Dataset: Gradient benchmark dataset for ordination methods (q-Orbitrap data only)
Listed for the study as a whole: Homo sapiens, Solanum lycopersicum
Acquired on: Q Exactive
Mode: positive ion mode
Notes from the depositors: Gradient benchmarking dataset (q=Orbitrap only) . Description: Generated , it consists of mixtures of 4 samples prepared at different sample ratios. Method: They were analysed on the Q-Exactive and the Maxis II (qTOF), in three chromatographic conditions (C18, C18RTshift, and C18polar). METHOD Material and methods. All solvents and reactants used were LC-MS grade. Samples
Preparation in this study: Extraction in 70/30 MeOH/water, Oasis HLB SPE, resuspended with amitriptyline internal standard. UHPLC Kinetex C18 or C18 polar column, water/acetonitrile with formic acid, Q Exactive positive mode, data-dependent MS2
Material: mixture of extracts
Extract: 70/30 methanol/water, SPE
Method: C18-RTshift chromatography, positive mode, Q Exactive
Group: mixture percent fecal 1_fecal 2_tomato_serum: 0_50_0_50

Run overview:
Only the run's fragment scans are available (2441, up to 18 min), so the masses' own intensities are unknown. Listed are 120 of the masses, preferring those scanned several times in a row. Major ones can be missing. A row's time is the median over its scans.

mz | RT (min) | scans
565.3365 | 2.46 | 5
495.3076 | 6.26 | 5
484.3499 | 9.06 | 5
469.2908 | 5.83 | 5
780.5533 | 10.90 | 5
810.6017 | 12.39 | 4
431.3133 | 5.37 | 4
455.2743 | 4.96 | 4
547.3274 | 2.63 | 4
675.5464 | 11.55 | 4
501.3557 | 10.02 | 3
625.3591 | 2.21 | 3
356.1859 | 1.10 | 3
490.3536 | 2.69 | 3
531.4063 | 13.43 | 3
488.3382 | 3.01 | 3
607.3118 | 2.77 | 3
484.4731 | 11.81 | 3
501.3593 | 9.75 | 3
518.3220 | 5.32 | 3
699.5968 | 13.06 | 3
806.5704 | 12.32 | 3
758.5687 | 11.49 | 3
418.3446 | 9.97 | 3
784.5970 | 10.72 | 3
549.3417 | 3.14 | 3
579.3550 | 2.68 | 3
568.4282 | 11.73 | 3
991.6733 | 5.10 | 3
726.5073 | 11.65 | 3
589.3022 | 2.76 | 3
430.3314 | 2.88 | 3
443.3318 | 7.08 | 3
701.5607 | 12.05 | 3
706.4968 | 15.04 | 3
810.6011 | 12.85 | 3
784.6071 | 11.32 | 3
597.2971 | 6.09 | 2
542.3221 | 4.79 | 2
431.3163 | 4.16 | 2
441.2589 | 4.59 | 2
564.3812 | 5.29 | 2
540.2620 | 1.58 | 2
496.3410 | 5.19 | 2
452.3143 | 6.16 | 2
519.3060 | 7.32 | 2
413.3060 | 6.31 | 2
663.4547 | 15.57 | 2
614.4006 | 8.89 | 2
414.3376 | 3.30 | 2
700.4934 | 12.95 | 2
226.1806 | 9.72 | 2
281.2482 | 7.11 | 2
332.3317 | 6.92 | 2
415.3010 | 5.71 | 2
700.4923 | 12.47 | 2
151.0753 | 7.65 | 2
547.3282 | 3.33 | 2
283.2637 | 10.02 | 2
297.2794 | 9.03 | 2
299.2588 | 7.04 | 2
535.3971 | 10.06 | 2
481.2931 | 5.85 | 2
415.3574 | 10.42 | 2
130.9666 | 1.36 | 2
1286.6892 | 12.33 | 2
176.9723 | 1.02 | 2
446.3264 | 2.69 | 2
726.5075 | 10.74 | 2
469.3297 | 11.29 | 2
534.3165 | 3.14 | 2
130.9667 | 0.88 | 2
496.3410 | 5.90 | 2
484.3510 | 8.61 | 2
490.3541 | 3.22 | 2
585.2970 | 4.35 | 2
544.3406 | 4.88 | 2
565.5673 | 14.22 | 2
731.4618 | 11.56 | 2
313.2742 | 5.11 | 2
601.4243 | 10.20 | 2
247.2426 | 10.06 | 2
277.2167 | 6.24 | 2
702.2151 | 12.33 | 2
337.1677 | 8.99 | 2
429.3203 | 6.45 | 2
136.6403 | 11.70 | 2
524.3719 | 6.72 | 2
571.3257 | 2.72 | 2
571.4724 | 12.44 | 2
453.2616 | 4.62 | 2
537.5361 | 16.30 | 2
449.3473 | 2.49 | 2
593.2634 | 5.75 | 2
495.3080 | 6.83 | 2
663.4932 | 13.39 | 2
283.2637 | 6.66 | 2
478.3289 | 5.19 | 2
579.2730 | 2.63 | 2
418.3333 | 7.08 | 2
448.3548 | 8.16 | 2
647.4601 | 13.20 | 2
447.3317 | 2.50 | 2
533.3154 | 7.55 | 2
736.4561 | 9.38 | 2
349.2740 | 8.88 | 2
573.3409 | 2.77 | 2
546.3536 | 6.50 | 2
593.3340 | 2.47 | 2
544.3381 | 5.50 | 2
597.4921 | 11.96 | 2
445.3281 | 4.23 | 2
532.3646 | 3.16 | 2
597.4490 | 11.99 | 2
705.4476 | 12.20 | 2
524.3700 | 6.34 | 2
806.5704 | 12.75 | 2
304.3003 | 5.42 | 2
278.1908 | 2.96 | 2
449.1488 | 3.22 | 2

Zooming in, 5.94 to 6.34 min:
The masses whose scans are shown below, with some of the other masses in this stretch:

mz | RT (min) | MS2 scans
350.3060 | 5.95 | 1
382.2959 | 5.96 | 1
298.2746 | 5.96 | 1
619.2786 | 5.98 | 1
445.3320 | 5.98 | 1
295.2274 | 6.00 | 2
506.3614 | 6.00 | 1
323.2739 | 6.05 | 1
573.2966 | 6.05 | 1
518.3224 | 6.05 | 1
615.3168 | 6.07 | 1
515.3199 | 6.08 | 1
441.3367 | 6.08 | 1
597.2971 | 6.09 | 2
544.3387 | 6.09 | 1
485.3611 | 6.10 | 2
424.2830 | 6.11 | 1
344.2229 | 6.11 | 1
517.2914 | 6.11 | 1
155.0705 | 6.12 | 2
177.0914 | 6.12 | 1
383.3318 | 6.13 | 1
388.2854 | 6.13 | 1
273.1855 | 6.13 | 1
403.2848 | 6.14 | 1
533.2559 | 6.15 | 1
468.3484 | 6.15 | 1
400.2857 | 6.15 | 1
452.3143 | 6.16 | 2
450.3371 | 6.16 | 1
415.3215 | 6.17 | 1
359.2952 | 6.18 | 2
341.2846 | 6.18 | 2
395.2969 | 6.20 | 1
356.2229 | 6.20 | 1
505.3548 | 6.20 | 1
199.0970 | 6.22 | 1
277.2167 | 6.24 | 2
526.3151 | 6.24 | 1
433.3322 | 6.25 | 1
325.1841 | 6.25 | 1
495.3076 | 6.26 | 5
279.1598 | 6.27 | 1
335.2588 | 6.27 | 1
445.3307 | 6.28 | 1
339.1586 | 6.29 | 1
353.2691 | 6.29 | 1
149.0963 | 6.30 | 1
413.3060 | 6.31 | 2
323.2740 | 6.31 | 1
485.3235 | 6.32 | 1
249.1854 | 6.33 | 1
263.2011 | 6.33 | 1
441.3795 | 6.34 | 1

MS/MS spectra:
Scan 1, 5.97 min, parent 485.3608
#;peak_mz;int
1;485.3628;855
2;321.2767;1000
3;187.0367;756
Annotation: Ranked ion formulas (unconfirmed): C29H50NaO4+, score 0.12.

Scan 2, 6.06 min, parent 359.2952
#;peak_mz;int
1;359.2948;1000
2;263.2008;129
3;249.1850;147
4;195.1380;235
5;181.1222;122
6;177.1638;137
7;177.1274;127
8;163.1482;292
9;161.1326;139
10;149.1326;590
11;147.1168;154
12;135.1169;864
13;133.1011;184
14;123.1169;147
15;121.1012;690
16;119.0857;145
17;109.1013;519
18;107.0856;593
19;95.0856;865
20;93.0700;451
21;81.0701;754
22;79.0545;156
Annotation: Putatively Lithocholic acid (C24H40O3, [M+H-H2O]+): CC(CCC(=O)O)C1CCC2C3CCC4CC(O)CCC4(C)C3CCC12C.
Fragment ions:
m/z 359.2948 C24H39O2+ precursor
m/z 263.2008 C17H27O2+ (C7H12 lost)
m/z 249.1850 C16H25O2+
m/z 195.1380 C12H19O2+
m/z 181.1222 C11H17O2+
m/z 177.1638 C13H21+
m/z 177.1274 C12H17O+
m/z 163.1482 C12H19+
m/z 161.1326 C12H17+
m/z 149.1326 C11H17+
m/z 147.1168 C11H15+
m/z 135.1169 C10H15+
m/z 133.1011 C10H13+
m/z 123.1169 C9H15+
m/z 119.0857 C9H11+
m/z 109.1013 C8H13+
m/z 107.0856 C8H11+
m/z 95.0856 C7H11+
m/z 93.0700 C7H9+
m/z 81.0701 C6H9+
m/z 79.0545 C6H7+

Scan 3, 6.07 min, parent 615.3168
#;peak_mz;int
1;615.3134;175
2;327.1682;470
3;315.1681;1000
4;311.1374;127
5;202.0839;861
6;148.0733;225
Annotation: C33H44N4NaO6+; most likely C33H44N4O6 as [M+Na]+. No structure assigned. Likely class: Tetrapyrroles and derivatives.
Fragment ions:
m/z 615.3134 C33H44N4NaO6+ precursor
m/z 327.1682 C17H24N2NaO3+
m/z 315.1681 C16H24N2NaO3+
m/z 311.1374 C16H20N2NaO3+
m/z 202.0839 C10H13NNaO2+
m/z 148.0733 C7H11NNaO+
Chance of each structure for C33H44N4O6 [M+Na]+:
C=CC1=C(C)C(Cc2[nH]c(CC3=C(CCC(=O)O)C(C)C(=CC4NC(=O)C(C)C4CC)N3)c(CCC(=O)O)c2C)NC1=O (0.14)
something else (0.86)

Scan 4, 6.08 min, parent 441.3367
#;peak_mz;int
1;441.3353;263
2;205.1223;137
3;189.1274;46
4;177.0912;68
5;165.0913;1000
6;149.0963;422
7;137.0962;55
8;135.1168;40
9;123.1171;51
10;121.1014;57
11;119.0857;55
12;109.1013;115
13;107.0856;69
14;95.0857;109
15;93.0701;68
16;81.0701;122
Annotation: [M+H]+ of C29H44O3; a weak lead is 13'-hydroxy-alpha-tocotrienol, CC(=CCCC(C)=CCCC(C)=CCCC1(C)CCc2c(C)c(O)c(C)c(C)c2O1)CO or something close to it.
Fragment ions:
m/z 441.3353 C29H45O3+ precursor
m/z 205.1223 C13H17O2+
m/z 189.1274 C13H17O+
m/z 177.0912 C11H13O2+
m/z 165.0913 C10H13O2+
m/z 149.0963 C10H13O+
m/z 137.0962 C9H13O+
m/z 135.1168 C10H15+
m/z 123.1171 C9H15+
m/z 119.0857 C9H11+
m/z 109.1013 C8H13+
m/z 107.0856 C8H11+
m/z 95.0857 C7H11+
m/z 93.0701 C7H9+
m/z 81.0701 C6H9+
Chance of each structure for C29H44O3 [M+H]+:
13'-hydroxy-alpha-tocotrienol, CC(=CCCC(C)=CCCC(C)=CCCC1(C)CCc2c(C)c(O)c(C)c(C)c2O1)CO (0.18)
Vatiquinone, CC(C)=CCCC(C)=CCCC(C)=CCCC(C)(O)CCC1=C(C)C(=O)C(C)=C(C)C1=O (0.06)
something else (0.76)

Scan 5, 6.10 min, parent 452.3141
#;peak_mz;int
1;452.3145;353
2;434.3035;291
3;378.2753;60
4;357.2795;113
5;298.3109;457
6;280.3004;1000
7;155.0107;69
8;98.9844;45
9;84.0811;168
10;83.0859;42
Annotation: Lipid LPE O-17:1 (C22H46NO6P, [M+H]+); chains and positions are not fixed.
Fragment ions:
m/z 452.3145 C22H47NO6P+ precursor
m/z 434.3035 C22H45NO5P+ (H2O lost)
m/z 298.3109 C19H40NO+
m/z 280.3004 C19H38N+
m/z 155.0107 C3H8O5P+
m/z 98.9844 H4O4P+
m/z 84.0811 C5H10N+
m/z 83.0859 C6H11+

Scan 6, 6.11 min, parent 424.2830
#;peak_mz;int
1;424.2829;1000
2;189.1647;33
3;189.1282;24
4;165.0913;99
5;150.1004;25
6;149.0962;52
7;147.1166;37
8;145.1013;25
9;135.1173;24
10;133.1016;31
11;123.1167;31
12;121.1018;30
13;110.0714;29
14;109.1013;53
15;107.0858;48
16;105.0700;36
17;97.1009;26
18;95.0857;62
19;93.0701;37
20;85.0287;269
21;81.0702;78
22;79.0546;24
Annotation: Composition C25H39NNaO3+; not identified further. Another ion of the same compound would help confirm this.
Fragment ions:
m/z 424.2829 C25H39NNaO3+ precursor
m/z 189.1647 C14H21+
m/z 189.1282 C13H17O+
m/z 165.0913 C10H13O2+
m/z 149.0962 C10H13O+
m/z 147.1166 C11H15+
m/z 145.1013 C11H13+
m/z 135.1173 C10H15+
m/z 133.1016 C10H13+
m/z 123.1167 C9H15+
m/z 109.1013 C8H13+
m/z 107.0858 C8H11+
m/z 105.0700 C8H9+
m/z 97.1009 C7H13+
m/z 95.0857 C7H11+
m/z 93.0701 C7H9+
m/z 85.0287 C4H5O2+
m/z 81.0702 C6H9+
m/z 79.0546 C6H7+

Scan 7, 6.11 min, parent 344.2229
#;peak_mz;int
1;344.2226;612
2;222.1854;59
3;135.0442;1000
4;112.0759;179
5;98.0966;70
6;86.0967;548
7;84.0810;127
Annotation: C21H30NO3+; most likely C21H29NO3 as [M+H]+. No structure assigned.
Fragment ions:
m/z 344.2226 C21H30NO3+ precursor
m/z 222.1854 C14H24NO+
m/z 135.0442 C8H7O2+
m/z 112.0759 C6H10NO+
m/z 98.0966 C6H12N+
m/z 86.0967 C5H12N+
m/z 84.0810 C5H10N+

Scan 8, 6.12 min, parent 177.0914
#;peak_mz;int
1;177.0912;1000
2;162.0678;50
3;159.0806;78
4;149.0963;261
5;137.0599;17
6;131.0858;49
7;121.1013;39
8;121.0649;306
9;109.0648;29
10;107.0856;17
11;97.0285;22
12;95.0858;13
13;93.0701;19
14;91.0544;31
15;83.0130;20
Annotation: Composition C11H13O2+; not identified further.
Fragment ions:
m/z 177.0912 C11H13O2+ precursor
m/z 162.0678 C10H10O2+•
m/z 159.0806 C11H11O+ (H2O lost)
m/z 149.0963 C10H13O+ (CO lost)
m/z 137.0599 C8H9O2+ (C3H4 lost)
m/z 131.0858 C10H11+ (CH2O2 lost)
m/z 121.0649 C8H9O+ (C3H4O lost)
m/z 109.0648 C7H9O+ (C4H4O lost)
m/z 107.0856 C8H11+ (C3H2O2 lost)
m/z 97.0285 C5H5O2+ (C6H8 lost)
m/z 95.0858 C7H11+ (C4H2O2 lost)
m/z 93.0701 C7H9+ (C4H4O2 lost)
m/z 91.0544 C7H7+ (C4H6O2 lost)
m/z 83.0130 C4H3O2+ (C7H10 lost)

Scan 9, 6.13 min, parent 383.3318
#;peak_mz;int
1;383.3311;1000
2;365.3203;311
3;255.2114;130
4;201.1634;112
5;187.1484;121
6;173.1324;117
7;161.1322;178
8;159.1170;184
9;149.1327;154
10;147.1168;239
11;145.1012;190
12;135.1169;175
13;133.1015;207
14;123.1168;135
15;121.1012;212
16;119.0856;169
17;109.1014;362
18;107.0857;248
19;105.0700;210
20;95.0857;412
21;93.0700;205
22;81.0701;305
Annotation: Composition C27H43O+; not identified further.
Fragment ions:
m/z 383.3311 C27H43O+ precursor
m/z 365.3203 C27H41+ (H2O lost)
m/z 255.2114 C19H27+
m/z 201.1634 C15H21+
m/z 187.1484 C14H19+
m/z 173.1324 C13H17+
m/z 161.1322 C12H17+
m/z 159.1170 C12H15+
m/z 149.1327 C11H17+
m/z 147.1168 C11H15+
m/z 145.1012 C11H13+
m/z 135.1169 C10H15+
m/z 133.1015 C10H13+
m/z 123.1168 C9H15+
m/z 119.0856 C9H11+
m/z 109.1014 C8H13+
m/z 107.0857 C8H11+
m/z 105.0700 C8H9+
m/z 95.0857 C7H11+
m/z 93.0700 C7H9+
m/z 81.0701 C6H9+

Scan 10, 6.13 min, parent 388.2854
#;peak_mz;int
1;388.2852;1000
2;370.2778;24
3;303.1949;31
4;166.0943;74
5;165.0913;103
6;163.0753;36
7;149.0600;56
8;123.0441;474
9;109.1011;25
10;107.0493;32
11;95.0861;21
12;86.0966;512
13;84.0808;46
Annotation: C24H38NO3+; most likely C24H37NO3 as [M+H]+. No structure assigned.
Fragment ions:
m/z 388.2852 C24H38NO3+ precursor
m/z 303.1949 C19H27O3+ (C5H11N lost)
m/z 165.0913 C10H13O2+
m/z 163.0753 C10H11O2+
m/z 149.0600 C9H9O2+
m/z 123.0441 C7H7O2+
m/z 109.1011 C8H13+
m/z 107.0493 C7H7O+
m/z 95.0861 C7H11+
m/z 86.0966 C5H12N+
m/z 84.0808 C5H10N+
Chance of each structure for C24H37NO3 [M+H]+:
O=C(C=CCCCCCCCCCCc1ccc(O)c(O)c1)N1CCCCC1 (in silico) (0.14)
something else (0.86)

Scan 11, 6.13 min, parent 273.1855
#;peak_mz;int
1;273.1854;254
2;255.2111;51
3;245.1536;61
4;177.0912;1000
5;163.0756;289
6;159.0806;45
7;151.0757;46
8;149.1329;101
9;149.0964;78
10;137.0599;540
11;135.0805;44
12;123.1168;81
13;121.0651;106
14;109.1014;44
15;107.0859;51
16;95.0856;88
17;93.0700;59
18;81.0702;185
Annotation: Composition C18H25O2+; not identified further.
Fragment ions:
m/z 273.1854 C18H25O2+ precursor
m/z 245.1536 C16H21O2+ (C2H4 lost)
m/z 177.0912 C11H13O2+ (C7H12 lost)
m/z 163.0756 C10H11O2+
m/z 159.0806 C11H11O+
m/z 151.0757 C9H11O2+
m/z 149.1329 C11H17+
m/z 149.0964 C10H13O+
m/z 137.0599 C8H9O2+
m/z 135.0805 C9H11O+
m/z 123.1168 C9H15+
m/z 121.0651 C8H9O+
m/z 109.1014 C8H13+
m/z 107.0859 C8H11+
m/z 95.0856 C7H11+
m/z 93.0700 C7H9+
m/z 81.0702 C6H9+

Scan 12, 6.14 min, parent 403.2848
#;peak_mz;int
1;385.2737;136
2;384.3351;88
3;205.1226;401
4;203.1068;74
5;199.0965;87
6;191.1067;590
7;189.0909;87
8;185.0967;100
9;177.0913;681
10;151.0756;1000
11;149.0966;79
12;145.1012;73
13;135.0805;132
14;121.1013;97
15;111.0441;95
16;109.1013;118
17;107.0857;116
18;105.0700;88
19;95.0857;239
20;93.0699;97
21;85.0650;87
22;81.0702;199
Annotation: Composition C25H39O4+; not identified further. Likely class: Prenol lipids.
Fragment ions:
m/z 385.2737 C25H37O3+ (H2O lost)
m/z 205.1226 C13H17O2+
m/z 203.1068 C13H15O2+
m/z 199.0965 C10H15O4+
m/z 191.1067 C12H15O2+
m/z 189.0909 C12H13O2+
m/z 185.0967 C13H13O+
m/z 177.0913 C11H13O2+
m/z 151.0756 C9H11O2+
m/z 149.0966 C10H13O+
m/z 145.1012 C11H13+
m/z 135.0805 C9H11O+
m/z 111.0441 C6H7O2+
m/z 109.1013 C8H13+
m/z 107.0857 C8H11+
m/z 105.0700 C8H9+
m/z 95.0857 C7H11+
m/z 93.0699 C7H9+
m/z 85.0650 C5H9O+
m/z 81.0702 C6H9+

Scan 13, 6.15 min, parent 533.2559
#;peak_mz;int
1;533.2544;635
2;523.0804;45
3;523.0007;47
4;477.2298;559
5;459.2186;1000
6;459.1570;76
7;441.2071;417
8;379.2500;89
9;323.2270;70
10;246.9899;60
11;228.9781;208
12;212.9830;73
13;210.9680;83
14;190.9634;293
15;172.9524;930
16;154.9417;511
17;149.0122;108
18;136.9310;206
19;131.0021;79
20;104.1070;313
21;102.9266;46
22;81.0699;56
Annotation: Small ions: 104.1070 C5H14NO+, 81.0699 C6H9+.

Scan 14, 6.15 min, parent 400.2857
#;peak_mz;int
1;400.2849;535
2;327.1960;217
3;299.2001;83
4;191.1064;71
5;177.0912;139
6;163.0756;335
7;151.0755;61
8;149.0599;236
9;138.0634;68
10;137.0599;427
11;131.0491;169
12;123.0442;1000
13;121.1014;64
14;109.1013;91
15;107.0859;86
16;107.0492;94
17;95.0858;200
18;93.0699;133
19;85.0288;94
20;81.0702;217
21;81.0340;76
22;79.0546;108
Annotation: Composition C25H38NO3+; not identified further.
Fragment ions:
m/z 400.2849 C25H38NO3+ precursor
m/z 327.1960 C21H27O3+ (C4H11N lost)
m/z 299.2001 C20H27O2+
m/z 191.1064 C12H15O2+
m/z 177.0912 C11H13O2+
m/z 163.0756 C10H11O2+
m/z 151.0755 C9H11O2+
m/z 149.0599 C9H9O2+
m/z 137.0599 C8H9O2+
m/z 131.0491 C9H7O+
m/z 123.0442 C7H7O2+
m/z 109.1013 C8H13+
m/z 107.0859 C8H11+
m/z 107.0492 C7H7O+
m/z 95.0858 C7H11+
m/z 93.0699 C7H9+
m/z 85.0288 C4H5O2+
m/z 81.0702 C6H9+
m/z 81.0340 C5H5O+
m/z 79.0546 C6H7+

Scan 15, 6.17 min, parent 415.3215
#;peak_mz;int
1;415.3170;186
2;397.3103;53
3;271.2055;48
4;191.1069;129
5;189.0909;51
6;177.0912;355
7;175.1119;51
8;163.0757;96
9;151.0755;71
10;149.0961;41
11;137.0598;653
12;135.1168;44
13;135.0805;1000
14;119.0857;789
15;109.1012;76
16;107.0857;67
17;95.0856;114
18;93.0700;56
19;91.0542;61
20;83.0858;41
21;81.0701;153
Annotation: Composition C27H43O3+; not identified further.
Fragment ions:
m/z 415.3170 C27H43O3+ precursor
m/z 397.3103 C27H41O2+ (H2O lost)
m/z 271.2055 C19H27O+
m/z 191.1069 C12H15O2+
m/z 189.0909 C12H13O2+
m/z 177.0912 C11H13O2+
m/z 175.1119 C12H15O+
m/z 163.0757 C10H11O2+
m/z 151.0755 C9H11O2+
m/z 149.0961 C10H13O+
m/z 137.0598 C8H9O2+
m/z 135.1168 C10H15+
m/z 135.0805 C9H11O+
m/z 119.0857 C9H11+
m/z 109.1012 C8H13+
m/z 107.0857 C8H11+
m/z 95.0856 C7H11+
m/z 93.0700 C7H9+
m/z 91.0542 C7H7+
m/z 83.0858 C6H11+
m/z 81.0701 C6H9+

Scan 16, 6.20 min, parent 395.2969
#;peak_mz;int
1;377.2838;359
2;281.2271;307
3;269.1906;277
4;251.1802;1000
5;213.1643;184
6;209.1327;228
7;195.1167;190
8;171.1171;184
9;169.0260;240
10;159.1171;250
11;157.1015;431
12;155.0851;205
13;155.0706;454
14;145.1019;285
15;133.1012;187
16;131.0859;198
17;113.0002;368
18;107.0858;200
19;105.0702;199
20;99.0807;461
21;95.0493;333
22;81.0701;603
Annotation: Composition C27H39O2+; not identified further.
Fragment ions:
m/z 377.2838 C27H37O+ (H2O lost)
m/z 281.2271 C21H29+
m/z 269.1906 C19H25O+
m/z 251.1802 C19H23+
m/z 213.1643 C16H21+
m/z 209.1327 C16H17+
m/z 195.1167 C15H15+
m/z 171.1171 C13H15+
m/z 159.1171 C12H15+
m/z 157.1015 C12H13+
m/z 155.0851 C12H11+
m/z 145.1019 C11H13+
m/z 133.1012 C10H13+
m/z 131.0859 C10H11+
m/z 107.0858 C8H11+
m/z 105.0702 C8H9+
m/z 99.0807 C6H11O+
m/z 95.0493 C6H7O+
m/z 81.0701 C6H9+

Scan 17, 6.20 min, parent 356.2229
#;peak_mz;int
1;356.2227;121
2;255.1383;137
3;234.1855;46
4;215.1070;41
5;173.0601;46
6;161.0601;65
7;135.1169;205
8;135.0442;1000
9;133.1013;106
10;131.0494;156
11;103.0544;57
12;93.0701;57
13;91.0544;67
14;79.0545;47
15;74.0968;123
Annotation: Composition C22H30NO3+; not identified further.
Fragment ions:
m/z 356.2227 C22H30NO3+ precursor
m/z 255.1383 C17H19O2+
m/z 234.1855 C15H24NO+
m/z 215.1070 C14H15O2+
m/z 173.0601 C11H9O2+
m/z 161.0601 C10H9O2+
m/z 135.1169 C10H15+
m/z 135.0442 C8H7O2+
m/z 133.1013 C10H13+
m/z 131.0494 C9H7O+
m/z 103.0544 C8H7+
m/z 93.0701 C7H9+
m/z 91.0544 C7H7+
m/z 79.0545 C6H7+
m/z 74.0968 C4H12N+

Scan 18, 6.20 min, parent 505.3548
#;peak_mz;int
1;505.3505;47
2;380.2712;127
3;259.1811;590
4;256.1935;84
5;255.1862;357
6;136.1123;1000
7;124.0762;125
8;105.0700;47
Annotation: Ranked ion formulas (unconfirmed): C31H45N4O2+, score 0.24. Small ions: 136.1123 C9H14N+, 124.0762 C7H10NO+.

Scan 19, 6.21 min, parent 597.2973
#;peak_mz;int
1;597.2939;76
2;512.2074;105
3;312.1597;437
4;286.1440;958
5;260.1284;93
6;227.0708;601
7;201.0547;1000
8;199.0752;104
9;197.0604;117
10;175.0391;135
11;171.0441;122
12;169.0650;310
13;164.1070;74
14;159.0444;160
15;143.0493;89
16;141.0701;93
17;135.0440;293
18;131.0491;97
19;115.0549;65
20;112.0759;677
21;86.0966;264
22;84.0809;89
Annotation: C36H41N2O6+; most likely C36H40N2O6 as [M+H]+. No structure assigned.
Fragment ions:
m/z 597.2939 C36H41N2O6+ precursor
m/z 512.2074 C31H30NO6+ (C5H11N lost)
m/z 312.1597 C19H22NO3+
m/z 286.1440 C17H20NO3+
m/z 260.1284 C15H18NO3+
m/z 227.0708 C14H11O3+
m/z 201.0547 C12H9O3+
m/z 199.0752 C13H11O2+
m/z 197.0604 C13H9O2+
m/z 175.0391 C10H7O3+
m/z 171.0441 C11H7O2+
m/z 169.0650 C12H9O+
m/z 164.1070 C10H14NO+
m/z 159.0444 C10H7O2+
m/z 143.0493 C10H7O+
m/z 141.0701 C11H9+
m/z 135.0440 C8H7O2+
m/z 131.0491 C9H7O+
m/z 115.0549 C9H7+
m/z 112.0759 C6H10NO+
m/z 86.0966 C5H12N+
m/z 84.0809 C5H10N+
Chance of each structure for C36H40N2O6 [M+H]+:
O=C(C1C=CC(C=Cc2ccc3c(c2)OCO3)C(C=Cc2ccc3c(c2)OCO3)C1C(=O)N1CCCCC1)N1CCCCC1 (0.07)
Pipercyclobutanamide B, O=C(C=CC1C(C=CC=Cc2ccc3c(c2)OCO3)C(C(=O)N2CCCCC2)C1c1ccc2c(c1)OCO2)N1CCCCC1 (0.05)
O=C(C=CC1C(C=Cc2ccc3c(c2)OCO3)C(C=Cc2ccc3c(c2)OCO3)C1C(=O)N1CCCCC1)N1CCCCC1 (0.04)
O=C(C=CC1C(C=Cc2ccc3c(c2)OCO3)C(C=CC(=O)N2CCCCC2)C1c1ccc2c(c1)OCO2)N1CCCCC1 (in silico) (0.04)
something else (0.80)

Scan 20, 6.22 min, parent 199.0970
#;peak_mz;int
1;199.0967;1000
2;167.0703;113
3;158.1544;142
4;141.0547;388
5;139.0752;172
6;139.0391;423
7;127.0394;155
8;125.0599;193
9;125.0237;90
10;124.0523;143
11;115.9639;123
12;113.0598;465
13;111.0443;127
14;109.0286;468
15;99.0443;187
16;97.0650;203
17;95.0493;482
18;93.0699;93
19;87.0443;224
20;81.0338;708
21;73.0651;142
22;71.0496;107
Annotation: C10H15O4+; most likely C10H14O4 as [M+H]+. No structure assigned.
Fragment ions:
m/z 199.0967 C10H15O4+ precursor
m/z 167.0703 C9H11O3+ (CH4O lost)
m/z 141.0547 C7H9O3+ (C3H6O lost)
m/z 139.0752 C8H11O2+ (C2H4O2 lost)
m/z 139.0391 C7H7O3+ (C3H8O lost)
m/z 127.0394 C6H7O3+ (C4H8O lost)
m/z 125.0599 C7H9O2+ (C3H6O2 lost)
m/z 125.0237 C6H5O3+ (C4H10O lost)
m/z 124.0523 C7H8O2+•
m/z 113.0598 C6H9O2+ (C4H6O2 lost)
m/z 111.0443 C6H7O2+ (C4H8O2 lost)
m/z 109.0286 C6H5O2+ (C4H10O2 lost)
m/z 99.0443 C5H7O2+
m/z 97.0650 C6H9O+
m/z 95.0493 C6H7O+
m/z 93.0699 C7H9+
m/z 87.0443 C4H7O2+
m/z 81.0338 C5H5O+
m/z 73.0651 C4H9O+
m/z 71.0496 C4H7O+
Chance of each structure for C10H14O4 [M+H]+:
2-[5-(methoxymethyl)furan-2-yl]-1,3-dioxane, COCc1ccc(C2OCCCO2)o1 (0.12)
something else (0.88)

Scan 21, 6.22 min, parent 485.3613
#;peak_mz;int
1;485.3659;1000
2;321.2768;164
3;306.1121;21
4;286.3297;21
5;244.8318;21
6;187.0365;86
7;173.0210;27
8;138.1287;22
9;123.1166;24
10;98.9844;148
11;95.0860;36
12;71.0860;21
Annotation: Small ions: 123.1166 C9H15+, 95.0860 C7H11+, 71.0860 C5H11+.

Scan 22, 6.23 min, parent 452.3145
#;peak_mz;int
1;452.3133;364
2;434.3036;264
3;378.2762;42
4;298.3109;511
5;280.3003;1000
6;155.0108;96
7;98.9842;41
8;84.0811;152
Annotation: Lipid LPE O-17:1 (C22H46NO6P, [M+H]+); chains and positions are not fixed.
Fragment ions:
m/z 452.3133 C22H47NO6P+ precursor
m/z 434.3036 C22H45NO5P+ (H2O lost)
m/z 378.2762 C19H41NO4P+ (C3H6O2 lost)
m/z 298.3109 C19H40NO+
m/z 280.3003 C19H38N+
m/z 155.0108 C3H8O5P+
m/z 98.9842 H4O4P+
m/z 84.0811 C5H10N+

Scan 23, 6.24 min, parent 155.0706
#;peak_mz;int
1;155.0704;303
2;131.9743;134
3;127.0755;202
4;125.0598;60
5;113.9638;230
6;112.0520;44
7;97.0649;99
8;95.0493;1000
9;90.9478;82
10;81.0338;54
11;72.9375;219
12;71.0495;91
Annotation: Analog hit: 3,4-Dimethoxy-5-hydroxybenzaldehyde | COc1cc(C=O)cc(O)c1OC | [M+H]+ | delta -27.9949 | -CO. Formula C8H10O3, [M+H]+. The link is tentative.
Fragment ions:
m/z 155.0704 C8H11O3+ precursor
m/z 127.0755 C7H11O2+ (CO lost)
m/z 95.0493 C6H7O+ (C2H4O2 lost)

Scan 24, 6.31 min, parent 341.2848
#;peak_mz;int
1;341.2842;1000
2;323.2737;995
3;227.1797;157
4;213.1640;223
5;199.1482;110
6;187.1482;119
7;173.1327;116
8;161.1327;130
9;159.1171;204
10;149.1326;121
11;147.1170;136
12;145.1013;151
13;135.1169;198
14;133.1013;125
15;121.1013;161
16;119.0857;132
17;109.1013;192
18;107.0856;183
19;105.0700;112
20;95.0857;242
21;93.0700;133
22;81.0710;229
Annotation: This mass peaks at the same time as that of scan 2, and together they fit one molecule, C24H40O3, as [M+H-H2O]+ there and [M+H-2H2O]+ here. So this ion is probably C24H37O+.
Fragment ions:
m/z 341.2842 C24H37O+ precursor
m/z 323.2737 C24H35+ (H2O lost)
m/z 227.1797 C17H23+
m/z 213.1640 C16H21+
m/z 199.1482 C15H19+
m/z 187.1482 C14H19+
m/z 173.1327 C13H17+
m/z 161.1327 C12H17+
m/z 159.1171 C12H15+
m/z 149.1326 C11H17+
m/z 147.1170 C11H15+
m/z 145.1013 C11H13+
m/z 135.1169 C10H15+
m/z 133.1013 C10H13+
m/z 119.0857 C9H11+
m/z 109.1013 C8H13+
m/z 107.0856 C8H11+
m/z 105.0700 C8H9+
m/z 95.0857 C7H11+
m/z 93.0700 C7H9+
m/z 81.0710 C6H9+
Chance of each structure:
CC(CCC=O)C1CCC2C3CCC4CC(O)CCC4(C)C3=CCC12C as [M+H-H2O]+ (0.04)
CC(=O)CCCC1CCC2C3CC=C4CC(O)CCC4(C)C3CCC12C as [M+H-H2O]+ (0.03)
Lithocholic acid, CC(CCC(=O)O)C1CCC2C3CCC4CC(O)CCC4(C)C3CCC12C as [M+H-2H2O]+ (0.03)
something else (0.90)

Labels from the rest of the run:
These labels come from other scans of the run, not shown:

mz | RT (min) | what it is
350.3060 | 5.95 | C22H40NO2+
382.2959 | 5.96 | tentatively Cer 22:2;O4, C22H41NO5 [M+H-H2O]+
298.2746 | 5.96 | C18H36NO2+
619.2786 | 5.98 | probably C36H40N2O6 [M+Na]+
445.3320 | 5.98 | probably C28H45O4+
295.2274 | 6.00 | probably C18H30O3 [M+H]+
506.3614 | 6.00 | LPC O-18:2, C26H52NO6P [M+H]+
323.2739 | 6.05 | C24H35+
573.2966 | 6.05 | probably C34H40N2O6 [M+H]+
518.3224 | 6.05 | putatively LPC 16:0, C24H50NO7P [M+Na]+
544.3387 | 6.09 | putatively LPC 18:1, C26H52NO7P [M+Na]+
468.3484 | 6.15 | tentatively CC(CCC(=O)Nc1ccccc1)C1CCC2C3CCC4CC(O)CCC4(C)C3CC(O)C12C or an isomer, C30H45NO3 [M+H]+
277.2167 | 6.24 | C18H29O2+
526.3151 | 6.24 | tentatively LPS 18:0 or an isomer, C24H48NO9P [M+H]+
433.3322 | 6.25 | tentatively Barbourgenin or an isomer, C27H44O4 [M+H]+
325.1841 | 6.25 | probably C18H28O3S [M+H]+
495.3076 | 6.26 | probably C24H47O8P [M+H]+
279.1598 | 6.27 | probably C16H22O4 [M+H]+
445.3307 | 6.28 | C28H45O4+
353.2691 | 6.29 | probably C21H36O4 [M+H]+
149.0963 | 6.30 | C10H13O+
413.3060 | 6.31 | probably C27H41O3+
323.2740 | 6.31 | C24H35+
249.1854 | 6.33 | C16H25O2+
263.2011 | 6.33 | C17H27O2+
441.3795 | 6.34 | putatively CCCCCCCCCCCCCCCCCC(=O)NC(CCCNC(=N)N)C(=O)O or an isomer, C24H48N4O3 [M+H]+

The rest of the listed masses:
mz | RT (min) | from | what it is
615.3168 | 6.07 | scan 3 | probably C33H44N4O6 [M+Na]+
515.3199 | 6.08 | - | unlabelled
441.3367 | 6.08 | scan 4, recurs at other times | tentatively 13'-hydroxy-alpha-tocotrienol or an isomer, C29H44O3 [M+H]+ (perhaps background, or a peak's tail)
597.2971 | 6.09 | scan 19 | probably C36H40N2O6 [M+H]+
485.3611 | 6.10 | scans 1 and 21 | unlabelled
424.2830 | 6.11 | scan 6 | probably C25H39NNaO3+
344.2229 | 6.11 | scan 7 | probably C21H29NO3 [M+H]+
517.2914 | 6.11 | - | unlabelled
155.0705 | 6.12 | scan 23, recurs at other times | probably C8H10O3 [M+H]+ (perhaps background, or a peak's tail)
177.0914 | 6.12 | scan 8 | C11H13O2+
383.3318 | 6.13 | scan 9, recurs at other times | C27H43O+ (perhaps background, or a peak's tail)
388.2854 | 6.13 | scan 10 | probably C24H37NO3 [M+H]+
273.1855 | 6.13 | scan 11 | C18H25O2+
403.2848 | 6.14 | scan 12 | C25H39O4+
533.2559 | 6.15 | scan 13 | unlabelled
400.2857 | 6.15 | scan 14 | C25H38NO3+
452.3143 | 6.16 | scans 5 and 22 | LPE O-17:1, C22H46NO6P [M+H]+
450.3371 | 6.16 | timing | probably [M+H-H2O]+ of the molecule that gives 468.3484 (C30H45NO3)
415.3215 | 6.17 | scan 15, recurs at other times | C27H43O3+ (perhaps background, or a peak's tail)
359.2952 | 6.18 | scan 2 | putatively Lithocholic acid, C24H40O3 [M+H-H2O]+
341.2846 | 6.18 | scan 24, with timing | probably [M+H-2H2O]+ of the molecule that gives 359.2952 (putatively Lithocholic acid)
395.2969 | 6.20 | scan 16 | C27H39O2+
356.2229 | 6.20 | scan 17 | C22H30NO3+
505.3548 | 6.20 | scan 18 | unlabelled
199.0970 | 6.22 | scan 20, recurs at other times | probably C10H14O4 [M+H]+ (perhaps background, or a peak's tail)
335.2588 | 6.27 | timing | probably [M+H-H2O]+ of the molecule that gives 353.2691 (C21H36O4)
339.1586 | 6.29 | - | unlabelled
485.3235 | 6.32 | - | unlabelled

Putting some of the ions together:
- At 6.15 min, 2 masses probably come from one molecule, tentatively CC(CCC(=O)Nc1ccccc1)C1CCC2C3CCC4CC(O)CCC4(C)C3CC(O)C12C or an isomer (C30H45NO3): 468.3484 [M+H]+ and 450.3371 [M+H-H2O]+.
- At 6.18 min, 2 masses probably come from one molecule, putatively Lithocholic acid (C24H40O3): 359.2952 [M+H-H2O]+ and 341.2846 [M+H-2H2O]+.
- At 6.29 min, 2 masses probably come from one molecule, C21H36O4: 353.2691 [M+H]+ and 335.2588 [M+H-H2O]+.